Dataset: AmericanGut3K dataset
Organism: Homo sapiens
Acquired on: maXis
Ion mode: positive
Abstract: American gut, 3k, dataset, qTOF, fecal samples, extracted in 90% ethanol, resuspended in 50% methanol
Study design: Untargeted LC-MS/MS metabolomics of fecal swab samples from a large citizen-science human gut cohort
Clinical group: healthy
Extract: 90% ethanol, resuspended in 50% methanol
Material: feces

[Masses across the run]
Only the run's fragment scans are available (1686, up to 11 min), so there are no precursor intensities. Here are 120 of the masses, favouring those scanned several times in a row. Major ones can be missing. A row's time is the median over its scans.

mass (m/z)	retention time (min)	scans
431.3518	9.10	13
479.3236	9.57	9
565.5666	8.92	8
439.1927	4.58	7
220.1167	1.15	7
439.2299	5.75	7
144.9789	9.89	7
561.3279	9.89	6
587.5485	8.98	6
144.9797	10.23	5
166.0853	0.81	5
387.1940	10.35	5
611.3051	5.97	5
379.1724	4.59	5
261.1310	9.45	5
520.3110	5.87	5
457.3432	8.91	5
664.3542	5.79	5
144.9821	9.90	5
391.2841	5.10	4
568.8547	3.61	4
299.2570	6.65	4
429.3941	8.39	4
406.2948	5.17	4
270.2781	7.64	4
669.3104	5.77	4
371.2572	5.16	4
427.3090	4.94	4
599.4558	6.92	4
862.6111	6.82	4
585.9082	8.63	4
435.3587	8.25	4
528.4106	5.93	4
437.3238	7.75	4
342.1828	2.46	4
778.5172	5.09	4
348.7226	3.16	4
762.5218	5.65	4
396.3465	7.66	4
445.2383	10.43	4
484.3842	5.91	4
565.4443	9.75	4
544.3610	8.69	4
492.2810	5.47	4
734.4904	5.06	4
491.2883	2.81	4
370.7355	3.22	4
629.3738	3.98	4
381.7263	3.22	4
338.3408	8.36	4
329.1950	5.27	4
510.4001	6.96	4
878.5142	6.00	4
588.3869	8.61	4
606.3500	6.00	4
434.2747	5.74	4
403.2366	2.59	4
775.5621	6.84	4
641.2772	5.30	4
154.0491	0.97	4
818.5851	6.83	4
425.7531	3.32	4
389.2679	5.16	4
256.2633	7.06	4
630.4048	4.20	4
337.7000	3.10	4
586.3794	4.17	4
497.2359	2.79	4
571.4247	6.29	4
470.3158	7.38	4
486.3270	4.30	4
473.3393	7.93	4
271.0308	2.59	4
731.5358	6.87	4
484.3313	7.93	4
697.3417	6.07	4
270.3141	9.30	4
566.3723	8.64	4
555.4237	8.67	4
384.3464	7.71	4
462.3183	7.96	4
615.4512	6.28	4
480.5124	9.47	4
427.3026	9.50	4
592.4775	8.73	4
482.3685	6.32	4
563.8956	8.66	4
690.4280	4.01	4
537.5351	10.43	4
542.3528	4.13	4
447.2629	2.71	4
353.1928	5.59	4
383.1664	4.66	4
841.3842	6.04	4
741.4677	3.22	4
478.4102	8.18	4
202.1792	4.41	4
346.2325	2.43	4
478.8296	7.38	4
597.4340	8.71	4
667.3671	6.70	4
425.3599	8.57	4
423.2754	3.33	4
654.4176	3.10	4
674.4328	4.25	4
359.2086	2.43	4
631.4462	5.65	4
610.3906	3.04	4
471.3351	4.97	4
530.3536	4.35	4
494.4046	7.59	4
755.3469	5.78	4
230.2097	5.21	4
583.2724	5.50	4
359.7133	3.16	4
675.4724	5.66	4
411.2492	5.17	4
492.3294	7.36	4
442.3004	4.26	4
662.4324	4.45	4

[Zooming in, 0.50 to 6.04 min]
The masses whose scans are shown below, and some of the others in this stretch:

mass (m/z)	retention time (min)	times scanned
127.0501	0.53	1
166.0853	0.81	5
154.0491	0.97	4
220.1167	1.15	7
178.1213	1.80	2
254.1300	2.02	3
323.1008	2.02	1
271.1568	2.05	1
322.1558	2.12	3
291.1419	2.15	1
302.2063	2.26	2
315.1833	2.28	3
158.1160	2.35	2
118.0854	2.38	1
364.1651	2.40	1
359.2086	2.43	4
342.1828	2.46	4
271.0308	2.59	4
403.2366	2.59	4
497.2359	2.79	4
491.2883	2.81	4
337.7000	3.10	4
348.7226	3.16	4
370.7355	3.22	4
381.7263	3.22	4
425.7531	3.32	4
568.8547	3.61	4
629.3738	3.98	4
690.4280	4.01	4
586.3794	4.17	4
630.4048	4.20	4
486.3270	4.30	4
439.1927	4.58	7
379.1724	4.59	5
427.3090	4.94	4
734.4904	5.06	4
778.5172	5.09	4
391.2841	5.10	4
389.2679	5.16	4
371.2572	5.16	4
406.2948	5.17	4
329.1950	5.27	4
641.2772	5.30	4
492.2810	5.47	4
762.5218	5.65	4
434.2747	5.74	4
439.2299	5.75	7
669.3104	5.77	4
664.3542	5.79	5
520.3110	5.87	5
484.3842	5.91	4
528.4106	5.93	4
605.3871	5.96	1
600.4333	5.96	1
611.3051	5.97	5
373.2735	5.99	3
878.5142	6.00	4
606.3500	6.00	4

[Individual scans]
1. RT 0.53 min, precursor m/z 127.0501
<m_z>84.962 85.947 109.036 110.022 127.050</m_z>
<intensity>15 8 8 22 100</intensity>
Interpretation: Composition C5H7N2O2+; not identified further. A better scan would help confirm this.

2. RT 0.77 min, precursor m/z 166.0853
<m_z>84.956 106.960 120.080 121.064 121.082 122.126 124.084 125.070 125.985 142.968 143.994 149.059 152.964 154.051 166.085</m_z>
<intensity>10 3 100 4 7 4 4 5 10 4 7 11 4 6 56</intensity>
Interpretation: [M+H]+ of C9H11NO2; best candidate, uncertain: Phenylalanine, NC(Cc1ccccc1)C(=O)O. A better scan would help confirm this. (p = 0.61).
Possible structures for C9H11NO2 [M+H]+ (probability):
- 61% Phenylalanine, NC(Cc1ccccc1)C(=O)O
- 39% something else
Assigned peaks:
- 166.085: C9H12NO2+ (precursor)
- 149.059: C9H9O2+ loss of NH3
- 121.064: C8H9O+ loss of CH3NO
- 120.080: C8H10N+ loss of CH2O2

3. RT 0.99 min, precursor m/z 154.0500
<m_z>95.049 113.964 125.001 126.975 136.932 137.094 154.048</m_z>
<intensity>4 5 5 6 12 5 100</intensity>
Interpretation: Ion formula probably C7H8NO3+.

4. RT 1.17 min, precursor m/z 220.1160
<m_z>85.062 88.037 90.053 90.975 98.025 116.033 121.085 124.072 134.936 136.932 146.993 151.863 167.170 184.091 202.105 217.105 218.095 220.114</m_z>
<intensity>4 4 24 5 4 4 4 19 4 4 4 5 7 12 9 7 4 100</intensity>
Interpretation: Neutral losses: H2O to 202.105. Small ions: 121.085 C5H13O3+.

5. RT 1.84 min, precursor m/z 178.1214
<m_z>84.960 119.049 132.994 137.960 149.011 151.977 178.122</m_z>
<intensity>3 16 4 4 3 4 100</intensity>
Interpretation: Ion formula probably C11H16NO+. A better scan would help confirm this.

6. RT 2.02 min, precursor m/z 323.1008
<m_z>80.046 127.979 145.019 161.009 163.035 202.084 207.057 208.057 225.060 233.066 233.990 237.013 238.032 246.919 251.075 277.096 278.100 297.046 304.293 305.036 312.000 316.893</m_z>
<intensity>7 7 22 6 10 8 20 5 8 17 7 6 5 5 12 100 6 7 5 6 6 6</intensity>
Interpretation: Ion formula probably C18H15N2O4+. A better scan would help confirm this. (p = 0.71).
Assigned peaks:
- 277.096: C17H13N2O2+ loss of CH2O2

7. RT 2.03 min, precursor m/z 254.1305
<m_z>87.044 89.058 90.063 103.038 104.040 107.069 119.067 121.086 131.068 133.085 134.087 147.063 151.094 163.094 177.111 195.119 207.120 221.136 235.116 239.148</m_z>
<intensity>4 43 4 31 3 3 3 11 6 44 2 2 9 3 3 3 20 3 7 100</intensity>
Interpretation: Not annotated.

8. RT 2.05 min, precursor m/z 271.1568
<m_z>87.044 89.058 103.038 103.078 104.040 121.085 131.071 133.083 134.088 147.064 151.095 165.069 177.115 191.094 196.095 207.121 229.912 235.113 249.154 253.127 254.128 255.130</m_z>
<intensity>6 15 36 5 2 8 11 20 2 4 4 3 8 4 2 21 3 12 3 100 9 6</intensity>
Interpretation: Unassigned.

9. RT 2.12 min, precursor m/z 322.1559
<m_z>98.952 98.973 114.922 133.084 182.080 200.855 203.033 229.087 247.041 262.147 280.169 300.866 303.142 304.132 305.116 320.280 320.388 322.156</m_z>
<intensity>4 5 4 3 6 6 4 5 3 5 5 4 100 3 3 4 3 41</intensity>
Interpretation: Ion formula probably C19H20N3O2+. A better scan would help confirm this.

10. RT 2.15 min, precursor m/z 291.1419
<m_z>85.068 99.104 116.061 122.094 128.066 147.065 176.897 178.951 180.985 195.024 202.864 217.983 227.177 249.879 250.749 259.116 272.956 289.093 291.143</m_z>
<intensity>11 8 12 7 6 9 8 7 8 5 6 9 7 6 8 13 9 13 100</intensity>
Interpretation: Ion formula probably C16H20NO4+. The selected precursor is its M+1 isotope peak.

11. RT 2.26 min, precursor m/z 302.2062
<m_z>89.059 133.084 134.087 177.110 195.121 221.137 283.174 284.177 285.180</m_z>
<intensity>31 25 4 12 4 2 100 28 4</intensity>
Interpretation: Likely magnesium adduct ion: MgC16H31O2Na+. (p = 0.53)

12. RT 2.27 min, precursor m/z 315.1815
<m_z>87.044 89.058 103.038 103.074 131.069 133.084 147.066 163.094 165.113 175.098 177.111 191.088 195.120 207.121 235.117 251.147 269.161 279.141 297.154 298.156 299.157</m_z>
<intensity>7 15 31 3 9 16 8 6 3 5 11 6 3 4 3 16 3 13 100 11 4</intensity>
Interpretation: Likely magnesium adduct ion: MgC15H31O3S+. (p = 0.50)

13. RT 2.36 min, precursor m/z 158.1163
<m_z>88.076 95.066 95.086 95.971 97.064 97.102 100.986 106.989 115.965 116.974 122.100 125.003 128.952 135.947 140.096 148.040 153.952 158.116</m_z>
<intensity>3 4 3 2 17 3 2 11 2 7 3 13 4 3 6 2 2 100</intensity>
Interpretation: Composition C8H16NO2+; not identified further. A better scan would help confirm this.

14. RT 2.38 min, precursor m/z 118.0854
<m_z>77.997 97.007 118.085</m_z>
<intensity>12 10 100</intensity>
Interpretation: Ion formula probably C5H12NO2+. A better scan would help confirm this.

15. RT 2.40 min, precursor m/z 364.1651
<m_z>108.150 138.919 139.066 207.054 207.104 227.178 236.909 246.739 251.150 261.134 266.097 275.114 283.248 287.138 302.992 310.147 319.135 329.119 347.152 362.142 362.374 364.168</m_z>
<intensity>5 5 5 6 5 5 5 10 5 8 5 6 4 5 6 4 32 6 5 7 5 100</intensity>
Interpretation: Ion formula probably C21H22N3O3+.

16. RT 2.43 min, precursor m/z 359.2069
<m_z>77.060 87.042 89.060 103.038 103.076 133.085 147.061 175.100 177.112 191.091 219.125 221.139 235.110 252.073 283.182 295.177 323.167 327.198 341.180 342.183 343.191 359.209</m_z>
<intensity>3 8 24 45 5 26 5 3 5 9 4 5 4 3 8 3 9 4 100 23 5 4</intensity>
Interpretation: Likely magnesium adduct ion: MgC17H35O4S+. (p = 0.81)

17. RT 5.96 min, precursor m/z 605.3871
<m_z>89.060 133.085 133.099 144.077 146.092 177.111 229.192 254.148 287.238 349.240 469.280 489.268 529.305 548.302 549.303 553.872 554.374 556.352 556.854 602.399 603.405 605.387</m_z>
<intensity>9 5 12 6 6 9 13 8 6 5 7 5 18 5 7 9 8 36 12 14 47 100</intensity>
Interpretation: Composition C29H58NaO11+; not identified further. This ion alone may not settle the call.

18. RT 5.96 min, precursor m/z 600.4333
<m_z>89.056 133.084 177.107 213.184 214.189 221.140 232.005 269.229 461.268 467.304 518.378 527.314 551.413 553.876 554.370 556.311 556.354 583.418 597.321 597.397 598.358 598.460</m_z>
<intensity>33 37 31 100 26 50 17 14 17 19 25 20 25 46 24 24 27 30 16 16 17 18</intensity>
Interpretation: Composition C29H62NO11+; not identified further. A better scan would help confirm this. Some main peaks are unassigned, so the spectrum may be mixed.

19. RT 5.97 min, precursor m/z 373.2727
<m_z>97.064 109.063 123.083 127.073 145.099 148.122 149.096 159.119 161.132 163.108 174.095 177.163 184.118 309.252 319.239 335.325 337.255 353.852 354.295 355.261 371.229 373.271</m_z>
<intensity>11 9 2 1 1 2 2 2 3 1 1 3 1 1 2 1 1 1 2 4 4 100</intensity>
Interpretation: Composition C24H37O3+; not identified further.

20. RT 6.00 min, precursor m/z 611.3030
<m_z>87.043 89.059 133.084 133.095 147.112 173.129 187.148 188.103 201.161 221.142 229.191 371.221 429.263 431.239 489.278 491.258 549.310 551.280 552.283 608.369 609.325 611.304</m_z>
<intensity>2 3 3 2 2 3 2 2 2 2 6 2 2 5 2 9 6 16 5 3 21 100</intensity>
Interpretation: C29H48NaO12+; most likely C29H48O12 as [M+Na]+. No structure assigned. A better scan would help confirm this. (p = 0.79).
Assigned peaks:
- 611.304: C29H48NaO12+ (precursor)
- 551.280: C27H44NaO10+ loss of C2H4O2
- 491.258: C25H40NaO8+ loss of C4H8O4
- 489.278: C26H42NaO7+ loss of C3H6O5
- 431.239: C23H36NaO6+ loss of C6H12O6
- 429.263: C26H37O5+
- 187.148: C14H19+
- 89.059: C4H9O2+
- 87.043: C4H7O2+

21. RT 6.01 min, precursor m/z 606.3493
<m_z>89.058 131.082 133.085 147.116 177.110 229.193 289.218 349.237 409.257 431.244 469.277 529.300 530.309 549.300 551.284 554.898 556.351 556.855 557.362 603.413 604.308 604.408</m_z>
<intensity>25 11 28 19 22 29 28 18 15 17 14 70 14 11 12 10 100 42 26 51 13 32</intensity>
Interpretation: Comes out with scan 20, and the two masses fit one molecule, C29H48O12, as [M+Na]+ there and [M+NH4]+ here. That would make the ion C29H52NO12+.

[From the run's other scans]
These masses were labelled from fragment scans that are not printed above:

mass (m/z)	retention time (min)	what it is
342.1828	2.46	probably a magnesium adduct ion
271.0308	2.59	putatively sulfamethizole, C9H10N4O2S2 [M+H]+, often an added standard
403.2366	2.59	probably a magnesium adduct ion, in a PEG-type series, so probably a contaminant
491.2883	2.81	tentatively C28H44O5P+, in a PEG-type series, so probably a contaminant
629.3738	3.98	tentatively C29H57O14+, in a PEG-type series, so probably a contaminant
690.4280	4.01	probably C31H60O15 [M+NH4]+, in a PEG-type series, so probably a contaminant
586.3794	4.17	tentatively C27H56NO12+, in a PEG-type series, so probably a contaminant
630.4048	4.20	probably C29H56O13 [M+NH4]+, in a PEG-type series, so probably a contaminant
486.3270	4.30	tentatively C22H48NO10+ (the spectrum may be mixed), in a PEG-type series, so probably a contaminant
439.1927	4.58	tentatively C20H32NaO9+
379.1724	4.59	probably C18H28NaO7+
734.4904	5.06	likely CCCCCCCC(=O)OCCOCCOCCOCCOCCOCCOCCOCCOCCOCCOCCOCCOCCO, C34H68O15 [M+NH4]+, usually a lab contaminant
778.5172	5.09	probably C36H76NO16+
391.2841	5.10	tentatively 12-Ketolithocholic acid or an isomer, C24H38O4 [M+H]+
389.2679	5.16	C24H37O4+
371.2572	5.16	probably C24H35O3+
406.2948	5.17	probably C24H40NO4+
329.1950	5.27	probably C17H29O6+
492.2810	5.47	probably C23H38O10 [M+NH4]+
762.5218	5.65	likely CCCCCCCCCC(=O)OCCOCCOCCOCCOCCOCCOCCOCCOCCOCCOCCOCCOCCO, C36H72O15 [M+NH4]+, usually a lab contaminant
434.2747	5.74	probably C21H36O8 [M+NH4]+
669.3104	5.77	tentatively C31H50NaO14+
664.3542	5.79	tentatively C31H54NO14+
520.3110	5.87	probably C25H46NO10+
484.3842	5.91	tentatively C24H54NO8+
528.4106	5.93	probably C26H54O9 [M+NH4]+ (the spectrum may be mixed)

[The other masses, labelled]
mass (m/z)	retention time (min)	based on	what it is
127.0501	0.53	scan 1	probably C5H7N2O2+
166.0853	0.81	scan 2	tentatively Phenylalanine, C9H11NO2 [M+H]+
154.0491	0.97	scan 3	tentatively C7H8NO3+
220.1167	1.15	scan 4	unlabelled
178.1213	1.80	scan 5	tentatively C11H16NO+
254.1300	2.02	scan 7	unlabelled
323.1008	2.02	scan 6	tentatively C18H15N2O4+
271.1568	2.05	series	probably a PEG-type polymer or detergent, one of a series 44.026 Da apart in neutral mass
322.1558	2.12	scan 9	tentatively C19H20N3O2+
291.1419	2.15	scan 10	perhaps an isotope peak of C16H20NO4+
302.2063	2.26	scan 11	probably a magnesium adduct ion
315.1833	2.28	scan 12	probably a magnesium adduct ion, in a PEG-type series, so probably a contaminant
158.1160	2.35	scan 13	probably C8H16NO2+
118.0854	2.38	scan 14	tentatively C5H12NO2+
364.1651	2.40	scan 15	tentatively C21H22N3O3+
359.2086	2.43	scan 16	probably a magnesium adduct ion, in a PEG-type series, so probably a contaminant
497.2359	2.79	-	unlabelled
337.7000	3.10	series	probably a PEG-type polymer or detergent, one of a series 44.026 Da apart in neutral mass
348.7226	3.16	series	probably a PEG-type polymer or detergent, one of a series 44.026 Da apart in neutral mass
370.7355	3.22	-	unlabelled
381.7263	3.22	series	probably a PEG-type polymer or detergent, one of a series 44.026 Da apart in neutral mass
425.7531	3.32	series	probably a PEG-type polymer or detergent, one of a series 44.026 Da apart in neutral mass
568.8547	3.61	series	probably a PEG-type polymer or detergent, one of a series 44.026 Da apart in neutral mass
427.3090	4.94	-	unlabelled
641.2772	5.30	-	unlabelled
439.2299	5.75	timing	probably [M+Na]+ of the molecule that gives 434.2747 (C21H36O8)
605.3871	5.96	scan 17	probably C29H58NaO11+
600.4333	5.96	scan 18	probably C29H62NO11+ (the spectrum may be mixed)
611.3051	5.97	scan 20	probably C29H48O12 [M+Na]+
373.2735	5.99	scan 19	probably C24H37O3+
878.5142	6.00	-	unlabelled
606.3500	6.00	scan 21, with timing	probably [M+NH4]+ of the molecule that gives 611.3051 (C29H48O12)

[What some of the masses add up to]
- At 5.74 min, 2 masses probably come from one molecule, C21H36O8: 434.2747 [M+NH4]+ and 439.2299 [M+Na]+.
- At 5.97 min, 2 masses probably come from one molecule, C29H48O12: 611.3051 [M+Na]+ and 606.3500 [M+NH4]+.